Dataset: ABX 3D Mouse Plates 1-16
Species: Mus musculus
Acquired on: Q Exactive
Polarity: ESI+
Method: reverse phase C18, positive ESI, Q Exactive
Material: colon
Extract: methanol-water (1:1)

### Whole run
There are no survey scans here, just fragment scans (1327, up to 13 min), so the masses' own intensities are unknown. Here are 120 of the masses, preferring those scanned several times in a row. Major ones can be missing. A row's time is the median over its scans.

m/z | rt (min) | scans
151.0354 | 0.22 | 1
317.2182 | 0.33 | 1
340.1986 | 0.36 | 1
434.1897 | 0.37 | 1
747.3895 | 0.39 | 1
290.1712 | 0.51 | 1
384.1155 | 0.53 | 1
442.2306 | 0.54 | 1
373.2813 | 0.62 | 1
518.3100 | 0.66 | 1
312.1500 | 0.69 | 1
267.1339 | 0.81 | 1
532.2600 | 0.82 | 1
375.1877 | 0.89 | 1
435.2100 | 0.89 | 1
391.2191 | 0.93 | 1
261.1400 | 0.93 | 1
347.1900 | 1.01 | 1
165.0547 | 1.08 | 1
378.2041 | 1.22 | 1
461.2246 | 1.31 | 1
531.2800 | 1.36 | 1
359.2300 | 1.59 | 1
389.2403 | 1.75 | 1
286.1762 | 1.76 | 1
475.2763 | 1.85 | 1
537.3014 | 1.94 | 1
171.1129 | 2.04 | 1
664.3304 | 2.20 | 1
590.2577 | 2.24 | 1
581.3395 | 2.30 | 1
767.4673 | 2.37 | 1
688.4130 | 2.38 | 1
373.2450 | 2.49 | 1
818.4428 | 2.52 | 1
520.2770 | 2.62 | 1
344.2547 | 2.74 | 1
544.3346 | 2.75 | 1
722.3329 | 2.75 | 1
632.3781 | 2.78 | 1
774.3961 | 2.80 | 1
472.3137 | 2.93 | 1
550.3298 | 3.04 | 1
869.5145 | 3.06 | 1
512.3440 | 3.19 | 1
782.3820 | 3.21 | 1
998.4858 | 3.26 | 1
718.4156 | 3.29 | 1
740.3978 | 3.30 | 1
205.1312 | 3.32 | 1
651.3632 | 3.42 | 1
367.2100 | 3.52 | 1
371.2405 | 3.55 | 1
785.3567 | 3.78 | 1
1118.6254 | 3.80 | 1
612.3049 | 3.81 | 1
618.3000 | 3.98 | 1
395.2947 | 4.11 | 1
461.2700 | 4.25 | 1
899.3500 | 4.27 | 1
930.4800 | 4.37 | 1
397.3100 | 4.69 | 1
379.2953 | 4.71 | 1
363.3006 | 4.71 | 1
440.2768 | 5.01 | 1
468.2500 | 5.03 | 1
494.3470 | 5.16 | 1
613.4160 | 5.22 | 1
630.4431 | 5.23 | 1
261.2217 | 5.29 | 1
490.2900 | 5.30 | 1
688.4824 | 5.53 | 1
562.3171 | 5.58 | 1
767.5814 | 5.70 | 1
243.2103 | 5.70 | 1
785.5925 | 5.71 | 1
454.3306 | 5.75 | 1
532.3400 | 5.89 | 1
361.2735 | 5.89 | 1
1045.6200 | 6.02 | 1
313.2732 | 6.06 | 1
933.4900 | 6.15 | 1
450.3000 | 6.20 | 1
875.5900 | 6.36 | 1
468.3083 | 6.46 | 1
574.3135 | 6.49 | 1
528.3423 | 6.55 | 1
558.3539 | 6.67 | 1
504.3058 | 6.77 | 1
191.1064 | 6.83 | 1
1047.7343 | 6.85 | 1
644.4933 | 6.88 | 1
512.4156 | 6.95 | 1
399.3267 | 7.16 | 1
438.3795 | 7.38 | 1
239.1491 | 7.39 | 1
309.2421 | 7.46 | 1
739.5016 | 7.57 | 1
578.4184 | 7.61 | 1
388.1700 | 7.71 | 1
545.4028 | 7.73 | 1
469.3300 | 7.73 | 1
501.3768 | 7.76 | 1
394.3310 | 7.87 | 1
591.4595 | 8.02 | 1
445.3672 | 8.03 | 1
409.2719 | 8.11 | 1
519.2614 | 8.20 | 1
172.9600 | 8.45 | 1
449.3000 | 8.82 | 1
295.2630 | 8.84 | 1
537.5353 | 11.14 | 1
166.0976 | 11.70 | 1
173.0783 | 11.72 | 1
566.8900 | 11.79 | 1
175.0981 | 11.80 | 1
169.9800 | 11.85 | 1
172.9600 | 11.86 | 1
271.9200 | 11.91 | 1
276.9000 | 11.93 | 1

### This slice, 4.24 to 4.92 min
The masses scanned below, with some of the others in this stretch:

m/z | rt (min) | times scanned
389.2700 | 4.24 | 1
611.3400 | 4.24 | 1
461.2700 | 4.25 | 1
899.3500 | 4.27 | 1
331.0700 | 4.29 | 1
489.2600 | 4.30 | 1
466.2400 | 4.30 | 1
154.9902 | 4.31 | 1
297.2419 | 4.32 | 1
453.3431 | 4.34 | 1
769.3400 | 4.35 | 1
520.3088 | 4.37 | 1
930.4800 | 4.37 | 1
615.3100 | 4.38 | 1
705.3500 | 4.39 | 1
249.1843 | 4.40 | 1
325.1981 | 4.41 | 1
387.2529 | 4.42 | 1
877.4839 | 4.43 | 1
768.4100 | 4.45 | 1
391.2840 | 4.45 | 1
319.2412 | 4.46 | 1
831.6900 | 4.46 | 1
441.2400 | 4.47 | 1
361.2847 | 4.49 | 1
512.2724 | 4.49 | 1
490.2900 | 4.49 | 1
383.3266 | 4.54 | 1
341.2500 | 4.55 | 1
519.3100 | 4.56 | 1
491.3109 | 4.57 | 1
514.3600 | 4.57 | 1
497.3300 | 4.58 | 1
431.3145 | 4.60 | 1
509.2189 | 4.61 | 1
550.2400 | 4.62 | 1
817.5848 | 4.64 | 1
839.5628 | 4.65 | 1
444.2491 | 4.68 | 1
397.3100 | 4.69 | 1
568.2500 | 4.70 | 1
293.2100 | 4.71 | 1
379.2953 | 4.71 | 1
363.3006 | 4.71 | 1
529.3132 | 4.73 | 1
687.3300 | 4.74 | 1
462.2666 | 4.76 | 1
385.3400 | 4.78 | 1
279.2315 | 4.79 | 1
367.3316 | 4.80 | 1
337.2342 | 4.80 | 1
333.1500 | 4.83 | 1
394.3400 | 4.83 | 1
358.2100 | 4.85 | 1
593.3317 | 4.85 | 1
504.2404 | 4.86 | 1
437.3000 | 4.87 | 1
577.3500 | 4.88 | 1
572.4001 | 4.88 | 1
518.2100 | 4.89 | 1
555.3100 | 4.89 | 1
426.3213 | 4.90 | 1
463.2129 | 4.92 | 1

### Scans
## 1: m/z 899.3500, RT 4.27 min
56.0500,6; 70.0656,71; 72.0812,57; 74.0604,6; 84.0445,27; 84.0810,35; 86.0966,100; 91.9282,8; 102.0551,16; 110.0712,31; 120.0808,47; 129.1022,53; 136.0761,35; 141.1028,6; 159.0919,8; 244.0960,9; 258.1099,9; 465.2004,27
By mass alone: 129.1022 C6H13N2O+, 120.0808 C8H10N+, 86.0966 C5H12N+, 72.0812 C4H10N+, 70.0656 C4H8N+. Possible markers: 120.0808 (phenylalanine immonium), 86.0966 (leucine or isoleucine immonium), 70.0656 (proline immonium). Formula: undetermined. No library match.

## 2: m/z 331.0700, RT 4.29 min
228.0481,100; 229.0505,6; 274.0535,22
Formula: undetermined. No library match.

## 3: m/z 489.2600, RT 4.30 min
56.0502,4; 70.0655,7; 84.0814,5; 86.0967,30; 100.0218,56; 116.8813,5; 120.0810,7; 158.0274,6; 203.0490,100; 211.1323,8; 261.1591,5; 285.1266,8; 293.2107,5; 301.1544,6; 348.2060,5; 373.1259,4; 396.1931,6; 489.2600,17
By mass alone: 120.0810 C8H10N+, 86.0967 C5H12N+, 84.0814 C5H10N+, 70.0655 C4H8N+. Possible markers: 86.0967 (leucine or isoleucine immonium). Formula: undetermined. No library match.

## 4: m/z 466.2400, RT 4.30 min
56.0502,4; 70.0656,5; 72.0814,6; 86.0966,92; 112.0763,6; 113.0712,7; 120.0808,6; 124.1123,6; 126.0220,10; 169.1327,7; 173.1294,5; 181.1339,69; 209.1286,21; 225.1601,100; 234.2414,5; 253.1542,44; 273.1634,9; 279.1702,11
By mass alone: 124.1123 C8H14N+, 120.0808 C8H10N+, 113.0712 C5H9N2O+, 86.0966 C5H12N+, 72.0814 C4H10N+. Possible markers: 86.0966 (leucine or isoleucine immonium). Formula: undetermined. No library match.

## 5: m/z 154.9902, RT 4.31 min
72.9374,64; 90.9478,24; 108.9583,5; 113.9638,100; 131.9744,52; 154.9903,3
Reads as inorganic or metal-containing ion.

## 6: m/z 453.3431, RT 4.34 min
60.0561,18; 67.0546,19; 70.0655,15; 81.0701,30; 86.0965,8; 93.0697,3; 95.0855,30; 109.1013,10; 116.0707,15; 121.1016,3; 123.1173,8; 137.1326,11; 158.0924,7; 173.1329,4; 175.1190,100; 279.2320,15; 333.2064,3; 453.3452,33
Ion formula probably C24H45N4O4+. This spectrum alone may not be enough to confirm it.

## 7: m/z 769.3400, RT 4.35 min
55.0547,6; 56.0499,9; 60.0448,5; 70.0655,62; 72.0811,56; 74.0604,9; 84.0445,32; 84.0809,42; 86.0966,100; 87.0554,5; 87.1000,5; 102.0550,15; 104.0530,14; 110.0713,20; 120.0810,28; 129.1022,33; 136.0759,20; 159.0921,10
By mass alone: 86.0966 C5H12N+, 84.0809 C5H10N+, 84.0445 C4H6NO+, 72.0811 C4H10N+, 70.0655 C4H8N+. Possible markers: 86.0966 (leucine or isoleucine immonium), 84.0809 (lysine or pipecolate immonium), 84.0445 (glutamate or glutamine fragment). Formula: undetermined. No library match.

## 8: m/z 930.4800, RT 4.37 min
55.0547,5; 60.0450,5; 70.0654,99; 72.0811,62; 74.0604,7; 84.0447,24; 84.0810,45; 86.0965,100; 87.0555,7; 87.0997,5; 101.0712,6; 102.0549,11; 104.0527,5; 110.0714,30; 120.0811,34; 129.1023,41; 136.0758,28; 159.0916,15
By mass alone: 129.1023 C6H13N2O+, 86.0965 C5H12N+, 84.0810 C5H10N+, 72.0811 C4H10N+, 70.0654 C4H8N+. Possible markers: 86.0965 (leucine or isoleucine immonium), 84.0810 (lysine or pipecolate immonium), 70.0654 (proline immonium). Formula: undetermined. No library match.

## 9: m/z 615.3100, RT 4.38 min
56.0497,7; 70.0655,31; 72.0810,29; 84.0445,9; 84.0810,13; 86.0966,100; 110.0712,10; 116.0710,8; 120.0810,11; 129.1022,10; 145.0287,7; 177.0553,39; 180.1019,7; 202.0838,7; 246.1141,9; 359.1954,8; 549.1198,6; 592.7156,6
By mass alone: 120.0810 C8H10N+, 86.0966 C5H12N+, 84.0810 C5H10N+, 72.0810 C4H10N+, 70.0655 C4H8N+. Possible markers: 86.0966 (leucine or isoleucine immonium), 70.0655 (proline immonium). Formula: undetermined. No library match.

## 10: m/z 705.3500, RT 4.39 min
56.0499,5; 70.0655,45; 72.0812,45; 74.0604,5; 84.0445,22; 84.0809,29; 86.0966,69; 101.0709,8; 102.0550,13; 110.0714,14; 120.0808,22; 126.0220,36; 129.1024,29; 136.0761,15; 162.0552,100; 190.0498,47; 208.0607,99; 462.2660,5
By mass alone: 129.1024 C6H13N2O+, 86.0966 C5H12N+, 84.0809 C5H10N+, 72.0812 C4H10N+, 70.0655 C4H8N+. Possible markers: 86.0966 (leucine or isoleucine immonium), 84.0809 (lysine or pipecolate immonium), 70.0655 (proline immonium). Formula: undetermined. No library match.

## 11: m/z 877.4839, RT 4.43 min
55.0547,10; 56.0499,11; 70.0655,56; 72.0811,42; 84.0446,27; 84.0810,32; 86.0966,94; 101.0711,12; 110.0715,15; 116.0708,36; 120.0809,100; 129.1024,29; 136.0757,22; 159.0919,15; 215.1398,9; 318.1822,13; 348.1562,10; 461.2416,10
By mass alone: 120.0809 C8H10N+, 116.0708 C5H10NO2+, 86.0966 C5H12N+, 72.0811 C4H10N+, 70.0655 C4H8N+. Possible markers: 120.0809 (phenylalanine immonium), 86.0966 (leucine or isoleucine immonium), 70.0655 (proline immonium). Formula: undetermined. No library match.

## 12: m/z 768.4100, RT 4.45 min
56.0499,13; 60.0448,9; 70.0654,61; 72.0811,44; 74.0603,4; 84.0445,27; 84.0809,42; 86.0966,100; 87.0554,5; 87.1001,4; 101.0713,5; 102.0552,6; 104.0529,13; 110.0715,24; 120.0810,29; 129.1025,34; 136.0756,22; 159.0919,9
By mass alone: 129.1025 C6H13N2O+, 86.0966 C5H12N+, 84.0809 C5H10N+, 72.0811 C4H10N+, 70.0654 C4H8N+. Possible markers: 86.0966 (leucine or isoleucine immonium), 84.0809 (lysine or pipecolate immonium), 70.0654 (proline immonium). Formula: undetermined. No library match.

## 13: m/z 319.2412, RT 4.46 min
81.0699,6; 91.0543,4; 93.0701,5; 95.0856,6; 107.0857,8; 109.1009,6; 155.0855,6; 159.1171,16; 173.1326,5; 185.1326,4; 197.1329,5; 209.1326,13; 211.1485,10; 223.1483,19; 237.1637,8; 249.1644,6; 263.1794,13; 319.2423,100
Mass differences fit C4H8 to 263.1794. Ion formula probably C24H31+.

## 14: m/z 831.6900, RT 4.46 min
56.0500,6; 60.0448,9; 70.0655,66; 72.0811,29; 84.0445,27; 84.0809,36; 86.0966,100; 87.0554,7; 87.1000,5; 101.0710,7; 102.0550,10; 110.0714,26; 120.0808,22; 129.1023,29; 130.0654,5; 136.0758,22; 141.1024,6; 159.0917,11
By mass alone: 129.1023 C6H13N2O+, 86.0966 C5H12N+, 84.0809 C5H10N+, 72.0811 C4H10N+, 70.0655 C4H8N+. Possible markers: 86.0966 (leucine or isoleucine immonium), 84.0809 (lysine or pipecolate immonium), 70.0655 (proline immonium). Formula: undetermined. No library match.

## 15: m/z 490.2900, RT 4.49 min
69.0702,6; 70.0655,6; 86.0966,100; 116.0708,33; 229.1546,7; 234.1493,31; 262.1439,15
Ion formula probably C26H40N3O6+. Class: Carboxylic acids and derivatives.

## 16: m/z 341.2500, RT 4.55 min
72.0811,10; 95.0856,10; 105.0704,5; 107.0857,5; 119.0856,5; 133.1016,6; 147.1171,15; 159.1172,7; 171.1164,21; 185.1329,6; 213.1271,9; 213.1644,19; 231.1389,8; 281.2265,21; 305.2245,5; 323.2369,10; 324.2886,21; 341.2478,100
By mass alone: 133.1016 C10H13+, 119.0856 C9H11+, 105.0704 C8H9+, 95.0856 C7H11+, 72.0811 C4H10N+. Formula: undetermined. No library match.

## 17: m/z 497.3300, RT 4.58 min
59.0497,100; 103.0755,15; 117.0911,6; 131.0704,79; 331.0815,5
C24H49O10+; most likely C24H48O10 as [M+H]+. No structure assigned.
Possible structures for C24H48O10 [M+H]+ (probability): 18% CC(O)COC(C)COC(C)COC(C)COC(C)COC(C)COC(C)COC(C)C(=O)O (in silico); 5% CC(O)COC(C)COC(C)COC(C)C(=O)OC(C)COC(C)COC(C)COC(C)CO; 4% CC(O)COC(C)COC(C)COC(C)COC(C)COC(C)COC(C)COCCC(=O)O; 73% other

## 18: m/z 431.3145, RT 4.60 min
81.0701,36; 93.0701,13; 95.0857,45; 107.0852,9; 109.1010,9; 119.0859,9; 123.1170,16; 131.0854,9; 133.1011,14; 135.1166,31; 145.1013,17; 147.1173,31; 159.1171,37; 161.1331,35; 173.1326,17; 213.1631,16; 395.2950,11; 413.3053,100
Mass differences fit H2O to 413.3053, 2 H2O to 395.2950. [M+H-2H2O]+ of C27H46O6; probably CC(CCCC(CO)C(=O)O)C1CCC2C3C(O)CC4CC(O)CCC4(C)C3CC(O)C12C or a near isomer. Class: Steroids and steroid derivatives.
Possible structures for C27H46O6 [M+H-2H2O]+ (probability): 30% CC(CCCC(CO)C(=O)O)C1CCC2C3C(O)CC4CC(O)CCC4(C)C3CC(O)C12C; 7% CC(CCC(O)C(C)C(=O)O)C1CCC2C3C(O)CC4CC(O)CCC4(C)C3CC(O)C12C; 4% CC(CC(O)CC(C)C1CCC2C3C(O)CC4CC(O)CCC4(C)C3CC(O)C12C)C(=O)O; 59% other

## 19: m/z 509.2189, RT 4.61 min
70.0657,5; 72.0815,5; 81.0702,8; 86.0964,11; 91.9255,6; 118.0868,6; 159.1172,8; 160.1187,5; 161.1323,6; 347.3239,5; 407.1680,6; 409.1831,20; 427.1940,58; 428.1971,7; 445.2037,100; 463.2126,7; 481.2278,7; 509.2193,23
Mass differences fit CH2O2 + H2O to 445.2037. By mass alone: 161.1323 C12H17+, 159.1172 C12H15+, 118.0868 C5H12NO2+, 86.0964 C5H12N+, 81.0702 C6H9+. Formula: undetermined. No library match.

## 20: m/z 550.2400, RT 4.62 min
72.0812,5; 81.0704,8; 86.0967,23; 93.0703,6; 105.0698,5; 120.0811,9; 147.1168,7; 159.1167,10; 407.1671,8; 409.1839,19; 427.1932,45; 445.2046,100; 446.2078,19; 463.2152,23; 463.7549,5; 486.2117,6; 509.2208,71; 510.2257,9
By mass alone: 159.1167 C12H15+, 147.1168 C11H15+, 120.0811 C8H10N+, 86.0967 C5H12N+, 81.0704 C6H9+. Possible markers: 86.0967 (leucine or isoleucine immonium). Formula: undetermined. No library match.

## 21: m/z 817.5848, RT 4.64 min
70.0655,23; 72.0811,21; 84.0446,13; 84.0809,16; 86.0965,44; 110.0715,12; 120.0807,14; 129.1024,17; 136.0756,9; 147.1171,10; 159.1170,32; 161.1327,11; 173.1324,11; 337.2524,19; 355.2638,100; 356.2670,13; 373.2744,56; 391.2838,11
By mass alone: 159.1170 C12H15+, 129.1024 C6H13N2O+, 86.0965 C5H12N+, 72.0811 C4H10N+, 70.0655 C4H8N+. Possible markers: 86.0965 (leucine or isoleucine immonium), 70.0655 (proline immonium). Formula: undetermined. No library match.

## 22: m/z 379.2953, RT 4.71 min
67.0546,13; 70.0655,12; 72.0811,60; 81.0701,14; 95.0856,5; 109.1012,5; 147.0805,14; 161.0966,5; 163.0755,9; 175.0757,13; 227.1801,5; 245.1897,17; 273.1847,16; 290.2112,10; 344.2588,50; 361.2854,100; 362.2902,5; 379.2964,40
Ion formula C22H39N2O3+; adduct and structure open.

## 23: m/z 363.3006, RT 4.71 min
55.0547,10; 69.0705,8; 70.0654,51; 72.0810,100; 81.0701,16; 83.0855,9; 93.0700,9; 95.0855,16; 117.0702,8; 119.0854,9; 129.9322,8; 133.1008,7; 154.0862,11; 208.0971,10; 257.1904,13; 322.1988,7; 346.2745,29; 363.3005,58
Ion formula C22H39N2O2+; adduct and structure open.

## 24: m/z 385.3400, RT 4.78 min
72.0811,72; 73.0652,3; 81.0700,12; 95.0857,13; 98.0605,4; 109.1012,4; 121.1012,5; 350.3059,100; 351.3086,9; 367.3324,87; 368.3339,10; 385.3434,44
C22H45N2O3+; most likely C22H44N2O3 as [M+H]+. No structure assigned.

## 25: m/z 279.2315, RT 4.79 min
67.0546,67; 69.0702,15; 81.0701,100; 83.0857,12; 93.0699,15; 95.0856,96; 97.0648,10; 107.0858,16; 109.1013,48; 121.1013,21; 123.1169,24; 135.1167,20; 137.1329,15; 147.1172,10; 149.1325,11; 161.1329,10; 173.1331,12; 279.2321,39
Ion formula C18H31O2+; adduct and structure open. Class: Fatty Acyls.

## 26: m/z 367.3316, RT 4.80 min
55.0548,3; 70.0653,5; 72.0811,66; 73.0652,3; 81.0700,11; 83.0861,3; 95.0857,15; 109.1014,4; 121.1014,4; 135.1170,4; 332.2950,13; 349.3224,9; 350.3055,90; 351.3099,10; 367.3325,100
Ion formula C22H43N2O2+; adduct and structure open.

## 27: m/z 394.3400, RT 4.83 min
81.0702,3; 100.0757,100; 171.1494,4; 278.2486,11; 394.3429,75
C23H44N3O2+; most likely C23H43N3O2 as [M+H]+. No structure assigned.
Possible structures for C23H43N3O2 [M+H]+ (probability): 15% CCCCCC=CCC=CCCCC(=O)NCCCCNCCCNC(C)=O (in silico); 85% other

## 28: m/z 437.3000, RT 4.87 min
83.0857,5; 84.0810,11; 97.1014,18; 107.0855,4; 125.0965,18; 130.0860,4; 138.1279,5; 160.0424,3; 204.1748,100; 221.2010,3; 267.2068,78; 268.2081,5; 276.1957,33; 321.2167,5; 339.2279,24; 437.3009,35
Ion formula C24H41N2O5+; adduct and structure open.

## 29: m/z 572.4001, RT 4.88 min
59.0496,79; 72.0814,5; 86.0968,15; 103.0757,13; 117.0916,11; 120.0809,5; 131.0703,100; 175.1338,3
C27H58NO11+; most likely C27H54O11 as [M+NH4]+. No structure assigned.
Possible structures for C27H54O11 [M+NH4]+ (probability): 10% CC(O)COC(C)COC(C)COC(C)COC(C)COC(C)COC(C)COC(C)COC(C)C(=O)O (in silico); 8% CC(O)COC(C)COC(C)COC(C)C(=O)OC(C)COC(C)COC(C)COC(C)COC(C)CO; 7% CC(O)COC(C)COC(C)COC(C)COC(C)COC(C)COC(C)COC(C)COCCC(=O)O; 75% other

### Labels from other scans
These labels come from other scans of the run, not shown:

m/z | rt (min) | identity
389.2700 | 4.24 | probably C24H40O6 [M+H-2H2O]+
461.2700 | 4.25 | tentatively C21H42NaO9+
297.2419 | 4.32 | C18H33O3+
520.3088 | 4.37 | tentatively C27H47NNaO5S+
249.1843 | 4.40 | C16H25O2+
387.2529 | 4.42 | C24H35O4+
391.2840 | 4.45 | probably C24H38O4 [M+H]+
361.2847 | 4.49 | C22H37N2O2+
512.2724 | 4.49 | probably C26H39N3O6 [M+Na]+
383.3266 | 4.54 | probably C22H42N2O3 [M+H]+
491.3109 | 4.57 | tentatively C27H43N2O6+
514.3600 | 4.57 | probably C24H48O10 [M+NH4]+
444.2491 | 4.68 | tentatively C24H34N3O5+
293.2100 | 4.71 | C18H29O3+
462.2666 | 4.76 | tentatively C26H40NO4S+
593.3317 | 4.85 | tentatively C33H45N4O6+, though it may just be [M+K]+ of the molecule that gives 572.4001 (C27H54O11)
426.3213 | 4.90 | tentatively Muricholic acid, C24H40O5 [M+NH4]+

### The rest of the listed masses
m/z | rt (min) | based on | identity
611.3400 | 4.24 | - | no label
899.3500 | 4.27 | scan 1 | no label
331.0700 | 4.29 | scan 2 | no label
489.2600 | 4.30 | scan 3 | no label
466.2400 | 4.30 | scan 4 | no label
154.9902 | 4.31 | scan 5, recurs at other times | probably an inorganic or metal-containing ion (perhaps background, or a peak's tail)
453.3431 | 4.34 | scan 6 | tentatively C24H45N4O4+
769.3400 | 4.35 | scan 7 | no label
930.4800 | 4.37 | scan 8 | no label
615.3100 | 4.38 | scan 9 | no label
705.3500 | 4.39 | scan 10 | no label
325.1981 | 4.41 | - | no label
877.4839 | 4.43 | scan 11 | no label
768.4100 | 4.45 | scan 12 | no label
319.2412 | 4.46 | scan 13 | tentatively C24H31+
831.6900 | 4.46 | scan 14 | no label
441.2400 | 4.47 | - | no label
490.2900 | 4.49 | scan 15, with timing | probably [M+H]+ of the molecule that gives 512.2724 (C26H39N3O6)
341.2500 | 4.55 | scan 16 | no label
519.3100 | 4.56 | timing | probably [M+Na]+ of the molecule that gives 497.3300 (C24H48O10)
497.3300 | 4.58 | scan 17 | probably C24H48O10 [M+H]+
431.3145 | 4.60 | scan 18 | likely CC(CCCC(CO)C(=O)O)C1CCC2C3C(O)CC4CC(O)CCC4(C)C3CC(O)C12C or an isomer, C27H46O6 [M+H-2H2O]+
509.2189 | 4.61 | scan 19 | no label
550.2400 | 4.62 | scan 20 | no label
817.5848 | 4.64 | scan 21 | no label
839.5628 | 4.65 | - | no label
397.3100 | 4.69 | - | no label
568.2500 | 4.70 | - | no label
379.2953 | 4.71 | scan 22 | C22H39N2O3+
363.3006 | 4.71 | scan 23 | C22H39N2O2+
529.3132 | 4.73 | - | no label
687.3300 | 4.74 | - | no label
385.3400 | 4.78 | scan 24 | probably C22H44N2O3 [M+H]+
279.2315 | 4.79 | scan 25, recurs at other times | C18H31O2+ (perhaps background, or a peak's tail)
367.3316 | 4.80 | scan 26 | C22H43N2O2+
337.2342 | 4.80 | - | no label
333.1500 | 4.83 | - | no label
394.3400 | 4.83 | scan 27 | probably C23H43N3O2 [M+H]+
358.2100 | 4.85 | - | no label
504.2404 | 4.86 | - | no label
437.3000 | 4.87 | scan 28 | C24H41N2O5+
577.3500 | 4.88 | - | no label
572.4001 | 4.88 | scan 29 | probably C27H54O11 [M+NH4]+
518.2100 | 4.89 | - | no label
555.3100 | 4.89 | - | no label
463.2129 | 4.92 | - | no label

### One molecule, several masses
- At 4.49 min, 2 masses probably come from one molecule, C26H39N3O6: 512.2724 [M+Na]+ and 490.2900 [M+H]+.
- At 4.58 min, 2 masses probably come from one molecule, C24H48O10: 497.3300 [M+H]+ and 519.3100 [M+Na]+.